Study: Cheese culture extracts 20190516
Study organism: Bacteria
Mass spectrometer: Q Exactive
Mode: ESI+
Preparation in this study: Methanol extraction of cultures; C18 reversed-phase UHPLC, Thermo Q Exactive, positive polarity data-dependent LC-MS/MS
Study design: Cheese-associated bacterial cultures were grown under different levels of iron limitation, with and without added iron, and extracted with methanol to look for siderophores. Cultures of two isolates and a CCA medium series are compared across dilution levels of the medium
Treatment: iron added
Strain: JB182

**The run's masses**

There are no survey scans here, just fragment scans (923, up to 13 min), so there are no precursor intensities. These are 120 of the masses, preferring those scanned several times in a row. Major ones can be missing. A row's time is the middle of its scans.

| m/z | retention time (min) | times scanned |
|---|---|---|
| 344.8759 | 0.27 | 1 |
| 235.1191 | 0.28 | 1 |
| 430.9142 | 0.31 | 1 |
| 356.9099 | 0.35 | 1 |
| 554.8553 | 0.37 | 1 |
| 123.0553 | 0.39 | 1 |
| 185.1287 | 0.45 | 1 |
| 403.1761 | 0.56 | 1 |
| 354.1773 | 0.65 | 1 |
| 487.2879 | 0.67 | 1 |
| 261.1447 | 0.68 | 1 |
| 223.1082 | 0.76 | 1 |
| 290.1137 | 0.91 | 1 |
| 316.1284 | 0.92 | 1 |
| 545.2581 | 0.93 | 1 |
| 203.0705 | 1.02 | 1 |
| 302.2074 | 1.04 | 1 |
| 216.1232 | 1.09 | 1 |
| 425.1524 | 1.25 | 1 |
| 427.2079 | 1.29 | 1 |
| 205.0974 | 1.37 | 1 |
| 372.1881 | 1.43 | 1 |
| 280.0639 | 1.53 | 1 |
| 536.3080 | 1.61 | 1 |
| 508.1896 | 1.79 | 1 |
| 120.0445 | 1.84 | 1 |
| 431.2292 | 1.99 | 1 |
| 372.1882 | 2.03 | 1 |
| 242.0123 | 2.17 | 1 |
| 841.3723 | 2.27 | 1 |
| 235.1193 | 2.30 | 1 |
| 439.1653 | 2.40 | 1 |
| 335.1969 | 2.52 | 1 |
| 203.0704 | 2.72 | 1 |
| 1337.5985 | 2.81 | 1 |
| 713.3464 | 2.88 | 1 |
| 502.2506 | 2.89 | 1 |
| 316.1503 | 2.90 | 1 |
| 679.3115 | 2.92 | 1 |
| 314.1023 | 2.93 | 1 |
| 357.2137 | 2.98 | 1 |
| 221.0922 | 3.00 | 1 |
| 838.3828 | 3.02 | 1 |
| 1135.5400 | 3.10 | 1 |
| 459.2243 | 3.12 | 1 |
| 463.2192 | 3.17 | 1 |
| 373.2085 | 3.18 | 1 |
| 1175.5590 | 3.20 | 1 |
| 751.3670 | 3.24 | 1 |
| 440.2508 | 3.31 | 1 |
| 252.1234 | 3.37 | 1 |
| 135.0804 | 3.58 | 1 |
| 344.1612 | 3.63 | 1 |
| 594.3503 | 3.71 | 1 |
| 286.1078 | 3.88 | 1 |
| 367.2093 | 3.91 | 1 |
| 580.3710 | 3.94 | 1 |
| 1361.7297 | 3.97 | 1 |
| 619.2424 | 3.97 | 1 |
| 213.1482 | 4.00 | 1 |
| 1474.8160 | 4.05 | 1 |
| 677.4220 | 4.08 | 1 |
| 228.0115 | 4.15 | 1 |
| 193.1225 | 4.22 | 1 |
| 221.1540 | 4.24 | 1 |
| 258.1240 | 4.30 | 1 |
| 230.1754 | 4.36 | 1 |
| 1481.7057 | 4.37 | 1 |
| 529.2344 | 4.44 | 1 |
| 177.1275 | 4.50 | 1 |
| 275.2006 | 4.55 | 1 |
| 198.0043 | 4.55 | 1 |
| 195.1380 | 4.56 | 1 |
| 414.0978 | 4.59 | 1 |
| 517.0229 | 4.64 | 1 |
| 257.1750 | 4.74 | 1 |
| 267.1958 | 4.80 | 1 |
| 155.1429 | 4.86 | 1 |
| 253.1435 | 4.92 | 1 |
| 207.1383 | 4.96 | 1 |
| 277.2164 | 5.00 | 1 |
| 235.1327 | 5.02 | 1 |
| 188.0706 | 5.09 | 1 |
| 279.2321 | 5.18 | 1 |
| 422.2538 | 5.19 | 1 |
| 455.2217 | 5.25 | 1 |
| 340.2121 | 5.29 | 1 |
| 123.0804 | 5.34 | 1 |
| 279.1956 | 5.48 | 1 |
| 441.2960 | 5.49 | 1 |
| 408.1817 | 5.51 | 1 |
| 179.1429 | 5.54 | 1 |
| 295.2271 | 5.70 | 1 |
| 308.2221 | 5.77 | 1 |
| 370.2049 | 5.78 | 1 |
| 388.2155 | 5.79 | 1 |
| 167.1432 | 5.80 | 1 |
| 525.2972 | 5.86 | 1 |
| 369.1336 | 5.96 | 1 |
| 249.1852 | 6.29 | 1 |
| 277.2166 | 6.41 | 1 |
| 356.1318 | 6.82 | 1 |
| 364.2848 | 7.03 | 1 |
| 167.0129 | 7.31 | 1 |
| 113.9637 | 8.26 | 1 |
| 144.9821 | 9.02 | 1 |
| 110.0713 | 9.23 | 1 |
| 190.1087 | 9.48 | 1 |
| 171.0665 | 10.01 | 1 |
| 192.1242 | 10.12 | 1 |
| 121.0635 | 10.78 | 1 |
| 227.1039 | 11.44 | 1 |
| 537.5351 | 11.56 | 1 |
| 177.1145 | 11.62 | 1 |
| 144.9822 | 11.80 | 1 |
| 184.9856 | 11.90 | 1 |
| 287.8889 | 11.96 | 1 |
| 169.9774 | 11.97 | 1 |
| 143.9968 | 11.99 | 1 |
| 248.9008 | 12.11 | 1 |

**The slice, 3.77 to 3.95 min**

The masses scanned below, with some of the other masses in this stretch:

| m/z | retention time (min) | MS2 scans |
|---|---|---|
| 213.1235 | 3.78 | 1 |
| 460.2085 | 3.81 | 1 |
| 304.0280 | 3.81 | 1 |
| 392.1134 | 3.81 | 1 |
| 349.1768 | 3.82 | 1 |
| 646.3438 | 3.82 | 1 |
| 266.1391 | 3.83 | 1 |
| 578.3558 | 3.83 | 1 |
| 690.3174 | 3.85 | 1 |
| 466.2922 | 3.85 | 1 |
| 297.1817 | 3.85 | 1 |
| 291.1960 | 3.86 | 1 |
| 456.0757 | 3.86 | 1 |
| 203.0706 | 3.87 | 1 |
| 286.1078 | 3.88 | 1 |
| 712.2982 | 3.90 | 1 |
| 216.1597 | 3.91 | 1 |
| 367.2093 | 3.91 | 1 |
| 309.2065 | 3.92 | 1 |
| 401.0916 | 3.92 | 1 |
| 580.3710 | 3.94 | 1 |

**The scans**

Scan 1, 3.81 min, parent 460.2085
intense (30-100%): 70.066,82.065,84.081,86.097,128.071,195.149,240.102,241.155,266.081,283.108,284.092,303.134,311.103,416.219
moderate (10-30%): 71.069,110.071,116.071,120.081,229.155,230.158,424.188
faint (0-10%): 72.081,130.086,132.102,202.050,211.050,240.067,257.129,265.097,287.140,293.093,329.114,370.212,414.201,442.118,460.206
Level 4: C23H29N3O7 | [M+H]+.
Peaks:
460.206: C23H30N3O7+ (precursor)
424.188: C23H26N3O5+ (2 H2O lost)
416.219: C22H30N3O5+ (CO2 lost)
370.212: C21H28N3O3+ (C2H2O4 lost)
329.114: C17H17N2O5+
311.103: C17H15N2O4+
303.134: C16H19N2O4+
287.140: C16H19N2O3+
284.092: C16H14NO4+
283.108: C16H15N2O3+
266.081: C16H12NO3+
265.097: C16H13N2O2+
257.129: C15H17N2O2+
241.155: C12H21N2O3+
240.102: C15H14NO2+
229.155: C11H21N2O3+
211.050: C12H7N2O2+
202.050: C11H8NO3+
195.149: C11H19N2O+
132.102: C6H14NO2+
130.086: C6H12NO2+
128.071: C6H10NO2+
120.081: C8H10N+
116.071: C5H10NO2+
110.071: C5H8N3+
86.097: C5H12N+
84.081: C5H10N+
82.065: C5H8N+
72.081: C4H10N+
70.066: C4H8N+

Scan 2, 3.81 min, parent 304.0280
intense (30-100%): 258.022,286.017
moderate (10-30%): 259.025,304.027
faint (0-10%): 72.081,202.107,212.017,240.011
Ion C14H10NO5S+, likely [M+H]+ of C14H9NO5S; structure open. Confidence 0.92.
Peaks:
304.027: C14H10NO5S+ (precursor)
286.017: C14H8NO4S+ (H2O lost)
258.022: C13H8NO3S+ (CH2O2 lost)

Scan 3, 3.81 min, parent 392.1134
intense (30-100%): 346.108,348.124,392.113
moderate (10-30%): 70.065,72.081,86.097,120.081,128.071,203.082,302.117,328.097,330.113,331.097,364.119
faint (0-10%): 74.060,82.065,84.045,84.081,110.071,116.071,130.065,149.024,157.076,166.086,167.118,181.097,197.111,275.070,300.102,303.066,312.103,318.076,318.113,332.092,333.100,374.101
The ion is C22H18NO6+. Confidence 0.99.
Peaks:
392.113: C22H18NO6+ (precursor)
364.119: C21H18NO5+ (CO lost)
348.124: C21H18NO4+ (CO2 lost)
346.108: C21H16NO4+ (CH2O2 lost)
332.092: C20H14NO4+ (C2H4O2 lost)
331.097: C21H15O4+ (CH3NO2 lost)
330.113: C21H16NO3+ (CH2O3 lost)
328.097: C21H14NO3+ (CH2O2 + H2O lost)
318.113: C20H16NO3+ (C2H2O3 lost)
318.076: C19H12NO4+ (C3H6O2 lost)
312.103: C21H14NO2+ (CH4O4 lost)
303.066: C19H11O4+ (C3H7NO2 lost)
302.117: C20H16NO2+ (C2H2O4 lost)
300.102: C20H14NO2+ (C2H4O4 lost)
275.070: C18H11O3+
149.024: C8H5O3+
130.065: C9H8N+
128.071: C6H10NO2+
120.081: C8H10N+
84.045: C4H6NO+
82.065: C5H8N+
74.060: C3H8NO+
70.065: C4H8N+

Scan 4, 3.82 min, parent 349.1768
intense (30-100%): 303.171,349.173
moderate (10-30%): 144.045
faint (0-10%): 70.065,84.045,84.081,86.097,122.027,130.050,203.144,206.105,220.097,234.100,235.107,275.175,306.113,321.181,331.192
Mass differences fit CH2O2 to 303.171. Ranked ion formulas (unconfirmed): C18H25N2O5+, score 0.64. The first would be C18H24N2O5 as [M+H]+. Under C18H25N2O5+: assigned ions: 303.171 C17H23N2O3+, 275.175 C16H23N2O2+, 235.107 C12H15N2O3+, 203.144 C14H19O+, 144.045 C9H6NO+. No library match.

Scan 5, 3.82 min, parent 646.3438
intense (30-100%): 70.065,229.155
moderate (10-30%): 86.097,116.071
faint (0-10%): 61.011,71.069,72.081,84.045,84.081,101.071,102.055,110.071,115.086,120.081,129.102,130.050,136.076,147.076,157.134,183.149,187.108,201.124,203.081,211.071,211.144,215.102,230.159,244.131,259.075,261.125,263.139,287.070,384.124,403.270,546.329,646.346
By mass alone: 120.081 C8H10N+, 116.071 C5H10NO2+, 110.071 C5H8N3+, 86.097 C5H12N+, 84.081 C5H10N+, 84.045 C4H6NO+, 72.081 C4H10N+, 70.065 C4H8N+. No confident formula. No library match.

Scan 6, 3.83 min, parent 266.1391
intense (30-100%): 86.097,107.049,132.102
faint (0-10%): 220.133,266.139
The ion is C14H20NO4+. Confidence 1.00. Likely class: Carboxylic acids and derivatives.
Peaks:
266.139: C14H20NO4+ (precursor)
220.133: C13H18NO2+ (CH2O2 lost)
132.102: C6H14NO2+
107.049: C7H7O+
86.097: C5H12N+

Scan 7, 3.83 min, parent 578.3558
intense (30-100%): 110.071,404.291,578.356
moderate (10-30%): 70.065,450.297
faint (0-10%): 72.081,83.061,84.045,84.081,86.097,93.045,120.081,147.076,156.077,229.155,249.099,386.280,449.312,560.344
Best ion formula, uncertain: C29H48N5O7+. Confidence 0.69.
Peaks:
578.356: C29H48N5O7+ (precursor)
450.297: C24H40N3O5+
404.291: C23H38N3O3+
110.071: C5H8N3+
86.097: C5H12N+
70.065: C4H8N+

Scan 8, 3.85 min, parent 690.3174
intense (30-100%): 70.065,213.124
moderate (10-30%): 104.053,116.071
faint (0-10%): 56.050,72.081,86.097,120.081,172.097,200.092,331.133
The ion is C33H48N5O9S+. Confidence 0.93.
Peaks:
213.124: C10H17N2O3+
120.081: C8H10N+
116.071: C5H10NO2+
104.053: C4H10NS+
70.065: C4H8N+
56.050: C3H6N+

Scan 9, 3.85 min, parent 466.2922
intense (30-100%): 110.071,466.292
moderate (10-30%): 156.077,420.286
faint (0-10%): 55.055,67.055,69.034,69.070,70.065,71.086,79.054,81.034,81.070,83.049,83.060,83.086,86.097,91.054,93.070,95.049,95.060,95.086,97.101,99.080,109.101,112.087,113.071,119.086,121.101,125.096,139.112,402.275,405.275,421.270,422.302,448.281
Best ion formula, uncertain: C24H40N3O6+. Confidence 0.64.
Peaks:
466.292: C24H40N3O6+ (precursor)
422.302: C23H40N3O4+ (CO2 lost)
420.286: C23H38N3O4+ (CH2O2 lost)
402.275: C23H36N3O3+ (CH2O2 + H2O lost)
156.077: C6H10N3O2+
139.112: C9H15O+
113.071: C5H9N2O+
112.087: C5H10N3+
110.071: C5H8N3+
109.101: C8H13+
99.080: C6H11O+
97.101: C7H13+
95.086: C7H11+
95.060: C5H7N2+
93.070: C7H9+
83.086: C6H11+
83.060: C4H7N2+
83.049: C5H7O+
81.070: C6H9+
81.034: C5H5O+
79.054: C6H7+
71.086: C5H11+
70.065: C4H8N+
67.055: C5H7+
55.055: C4H7+

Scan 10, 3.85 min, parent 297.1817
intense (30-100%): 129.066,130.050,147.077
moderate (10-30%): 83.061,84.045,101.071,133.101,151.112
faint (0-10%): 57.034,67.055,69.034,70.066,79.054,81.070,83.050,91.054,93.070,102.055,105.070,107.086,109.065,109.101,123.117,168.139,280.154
Ion C15H25N2O4+, likely [M+H]+ of C15H24N2O4; structure open. Confidence 0.74.
Peaks:
168.139: C10H18NO+
151.112: C10H15O+
147.077: C5H11N2O3+
133.101: C10H13+
130.050: C5H8NO3+
129.066: C5H9N2O2+
109.101: C8H13+
107.086: C8H11+
105.070: C8H9+
101.071: C4H9N2O+
93.070: C7H9+
91.054: C7H7+
84.045: C4H6NO+
83.061: C4H7N2+
81.070: C6H9+
69.034: C4H5O+
67.055: C5H7+

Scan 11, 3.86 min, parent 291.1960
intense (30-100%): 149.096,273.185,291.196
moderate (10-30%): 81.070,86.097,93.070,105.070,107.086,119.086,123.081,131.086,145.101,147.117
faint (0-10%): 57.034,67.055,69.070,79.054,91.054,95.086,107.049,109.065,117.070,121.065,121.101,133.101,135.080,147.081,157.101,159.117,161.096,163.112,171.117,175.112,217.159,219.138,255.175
Mass differences fit H2O to 273.185, 2 H2O to 255.175. By mass alone: 171.117 C13H15+, 163.112 C11H15O+, 159.117 C12H15+, 157.101 C12H13+, 149.096 C10H13O+, 147.117 C11H15+, 145.101 C11H13+, 135.080 C9H11O+, 133.101 C10H13+, 131.086 C10H11+, 123.081 C8H11O+, 121.101 C9H13+, 121.065 C8H9O+, 119.086 C9H11+, 117.070 C9H9+, 109.065 C7H9O+, 107.086 C8H11+, 107.049 C7H7O+, 105.070 C8H9+, 95.086 C7H11+, 93.070 C7H9+, 91.054 C7H7+, 86.097 C5H12N+, 81.070 C6H9+, 79.054 C6H7+, 69.070 C5H9+, 67.055 C5H7+, 57.034 C3H5O+. No confident formula. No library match.

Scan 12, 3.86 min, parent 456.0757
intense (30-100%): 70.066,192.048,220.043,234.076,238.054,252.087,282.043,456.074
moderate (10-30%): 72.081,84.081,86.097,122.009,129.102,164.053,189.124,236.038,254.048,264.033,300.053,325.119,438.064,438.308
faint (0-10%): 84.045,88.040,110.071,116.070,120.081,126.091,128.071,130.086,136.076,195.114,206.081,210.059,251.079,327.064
By mass alone: 130.086 C6H12NO2+, 129.102 C6H13N2O+, 128.071 C6H10NO2+, 120.081 C8H10N+, 110.071 C5H8N3+, 86.097 C5H12N+, 84.081 C5H10N+, 84.045 C4H6NO+, 72.081 C4H10N+, 70.066 C4H8N+. Ranked ion formulas (unconfirmed): C14H24N3O8P2S+, score 0.16. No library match.

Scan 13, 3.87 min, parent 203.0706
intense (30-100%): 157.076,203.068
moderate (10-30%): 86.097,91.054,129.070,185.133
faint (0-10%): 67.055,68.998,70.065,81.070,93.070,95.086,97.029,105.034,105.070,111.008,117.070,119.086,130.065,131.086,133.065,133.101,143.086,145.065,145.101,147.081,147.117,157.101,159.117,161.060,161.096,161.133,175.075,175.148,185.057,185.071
Mass differences fit CO to 175.075, C2H2O3 to 129.070, C3H2O3 to 117.070. By mass alone: 157.076 C10H9N2+, 143.086 C11H11+, 131.086 C10H11+, 130.065 C9H8N+, 129.070 C10H9+, 117.070 C9H9+, 111.008 C5H3O3+, 105.070 C8H9+, 97.029 C5H5O2+, 93.070 C7H9+, 91.054 C7H7+, 86.097 C5H12N+, 81.070 C6H9+, 70.065 C4H8N+, 67.055 C5H7+. No confident formula. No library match.

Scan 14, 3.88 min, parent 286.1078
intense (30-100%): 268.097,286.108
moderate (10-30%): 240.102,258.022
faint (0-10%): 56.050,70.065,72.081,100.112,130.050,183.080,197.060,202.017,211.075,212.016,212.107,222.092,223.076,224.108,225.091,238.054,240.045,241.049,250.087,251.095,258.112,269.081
Ion C16H16NO4+, likely [M+H]+ of C16H15NO4; structure open. Confidence 0.71.
Peaks:
286.108: C16H16NO4+ (precursor)
269.081: C16H13O4+ (NH3 lost)
268.097: C16H14NO3+ (H2O lost)
258.112: C15H16NO3+ (CO lost)
250.087: C16H12NO2+ (2 H2O lost)
241.049: C14H9O4+ (C2H7N lost)
240.102: C15H14NO2+ (CH2O2 lost)
222.092: C15H12NO+ (CH2O2 + H2O lost)
211.075: C14H11O2+ (C2H5NO2 lost)
197.060: C13H9O2+ (C3H7NO2 lost)
72.081: C4H10N+
70.065: C4H8N+

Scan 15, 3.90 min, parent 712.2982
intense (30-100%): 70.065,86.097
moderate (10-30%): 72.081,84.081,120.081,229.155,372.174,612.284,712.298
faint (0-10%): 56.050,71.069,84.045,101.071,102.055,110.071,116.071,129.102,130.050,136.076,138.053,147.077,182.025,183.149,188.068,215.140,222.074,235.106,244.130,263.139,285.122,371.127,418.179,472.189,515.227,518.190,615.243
Ion C33H47N5NaO9S+, likely [M+Na]+ of C33H47N5O9S; structure open. Confidence 0.86. Likely class: Polypeptides. This ion alone may not settle the call.
Peaks:
712.298: C33H47N5NaO9S+ (precursor)
263.139: C14H19N2O3+
244.130: C10H18N3O4+
235.106: C10H16N2NaO3+
229.155: C11H21N2O3+
215.140: C10H19N2O3+
183.149: C10H19N2O+
182.025: C6H9NNaO2S+
147.077: C5H11N2O3+
138.053: C5H9NNaO2+
136.076: C8H10NO+
129.102: C6H13N2O+
120.081: C8H10N+
116.071: C5H10NO2+
110.071: C5H8N3+
102.055: C4H8NO2+
86.097: C5H12N+
84.081: C5H10N+
84.045: C4H6NO+
72.081: C4H10N+
70.065: C4H8N+

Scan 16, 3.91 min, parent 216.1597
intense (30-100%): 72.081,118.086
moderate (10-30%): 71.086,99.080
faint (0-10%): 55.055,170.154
Ion C11H22NO3+, likely [M+H]+ of C11H21NO3; structure open. Confidence 0.99. Likely class: Carboxylic acids and derivatives.
Peaks:
170.154: C10H20NO+ (CH2O2 lost)
118.086: C5H12NO2+ (C6H10O lost)
99.080: C6H11O+
72.081: C4H10N+
71.086: C5H11+

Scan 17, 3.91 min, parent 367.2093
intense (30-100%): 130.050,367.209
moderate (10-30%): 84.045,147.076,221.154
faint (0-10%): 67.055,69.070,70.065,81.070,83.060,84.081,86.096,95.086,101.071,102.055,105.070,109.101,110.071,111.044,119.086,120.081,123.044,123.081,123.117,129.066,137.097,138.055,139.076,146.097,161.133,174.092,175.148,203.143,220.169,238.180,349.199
Formula C16H26N6O4 ([M+H]+), rings plus double bonds: 7. No structure assigned.
Peaks:
367.209: C16H27N6O4+ (precursor)
349.199: C16H25N6O3+ (H2O lost)
174.092: C11H12NO+
161.133: C12H17+
147.076: C5H11N2O3+
146.097: C10H12N+
139.076: C8H11O2+
138.055: C7H8NO2+
137.097: C9H13O+
130.050: C5H8NO3+
129.066: C5H9N2O2+
123.117: C9H15+
123.081: C8H11O+
123.044: C7H7O2+
120.081: C8H10N+
119.086: C9H11+
111.044: C6H7O2+
110.071: C5H8N3+
109.101: C8H13+
105.070: C8H9+
102.055: C4H8NO2+
101.071: C4H9N2O+
95.086: C7H11+
86.096: C5H12N+
84.081: C5H10N+
84.045: C4H6NO+
83.060: C4H7N2+
81.070: C6H9+
70.065: C4H8N+
69.070: C5H9+
67.055: C5H7+

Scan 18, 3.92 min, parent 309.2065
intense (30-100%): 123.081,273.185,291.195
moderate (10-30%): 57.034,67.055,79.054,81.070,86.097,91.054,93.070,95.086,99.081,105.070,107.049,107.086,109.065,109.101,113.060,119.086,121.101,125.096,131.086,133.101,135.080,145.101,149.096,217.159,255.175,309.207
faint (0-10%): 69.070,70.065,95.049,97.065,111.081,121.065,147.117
Mass differences fit H2O to 291.195, 2 H2O to 273.185, 3 H2O to 255.175. By mass alone: 149.096 C10H13O+, 147.117 C11H15+, 145.101 C11H13+, 135.080 C9H11O+, 133.101 C10H13+, 131.086 C10H11+, 125.096 C8H13O+, 123.081 C8H11O+, 121.101 C9H13+, 121.065 C8H9O+, 119.086 C9H11+, 113.060 C6H9O2+, 111.081 C7H11O+, 109.101 C8H13+, 109.065 C7H9O+, 107.086 C8H11+, 107.049 C7H7O+, 105.070 C8H9+, 99.081 C6H11O+, 97.065 C6H9O+, 95.086 C7H11+, 95.049 C6H7O+, 93.070 C7H9+, 91.054 C7H7+, 86.097 C5H12N+, 81.070 C6H9+, 79.054 C6H7+, 70.065 C4H8N+, 69.070 C5H9+, 67.055 C5H7+, 57.034 C3H5O+. No confident formula. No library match.

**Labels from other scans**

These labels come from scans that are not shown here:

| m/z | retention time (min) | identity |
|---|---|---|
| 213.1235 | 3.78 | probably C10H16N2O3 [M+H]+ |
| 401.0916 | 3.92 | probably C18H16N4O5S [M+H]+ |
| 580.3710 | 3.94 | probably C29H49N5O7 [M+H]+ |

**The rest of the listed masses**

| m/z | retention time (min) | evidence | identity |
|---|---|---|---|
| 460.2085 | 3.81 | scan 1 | probably C23H29N3O7 [M+H]+ |
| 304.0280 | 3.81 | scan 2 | probably C14H9NO5S [M+H]+ |
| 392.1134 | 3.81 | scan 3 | C22H18NO6+ |
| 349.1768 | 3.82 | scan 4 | unlabelled |
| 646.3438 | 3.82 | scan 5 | unlabelled |
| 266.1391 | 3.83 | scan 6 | C14H20NO4+ |
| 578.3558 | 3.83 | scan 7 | tentatively C29H48N5O7+ |
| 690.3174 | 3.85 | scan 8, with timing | probably [M+H]+ of the molecule that gives 712.2982 (C33H47N5O9S) |
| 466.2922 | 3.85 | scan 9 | tentatively C24H40N3O6+ |
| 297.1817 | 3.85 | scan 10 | probably C15H24N2O4 [M+H]+ |
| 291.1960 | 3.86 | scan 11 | unlabelled |
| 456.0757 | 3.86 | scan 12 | unlabelled |
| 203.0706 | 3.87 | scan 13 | unlabelled |
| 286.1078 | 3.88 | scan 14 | probably C16H15NO4 [M+H]+ |
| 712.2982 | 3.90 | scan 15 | probably C33H47N5O9S [M+Na]+ |
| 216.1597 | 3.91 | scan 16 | probably C11H21NO3 [M+H]+ |
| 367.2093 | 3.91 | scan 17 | probably C16H26N6O4 [M+H]+ |
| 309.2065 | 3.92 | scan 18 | unlabelled |

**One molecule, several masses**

- At 3.90 min, 2 masses probably come from one molecule, C33H47N5O9S: 712.2982 [M+Na]+ and 690.3174 [M+H]+.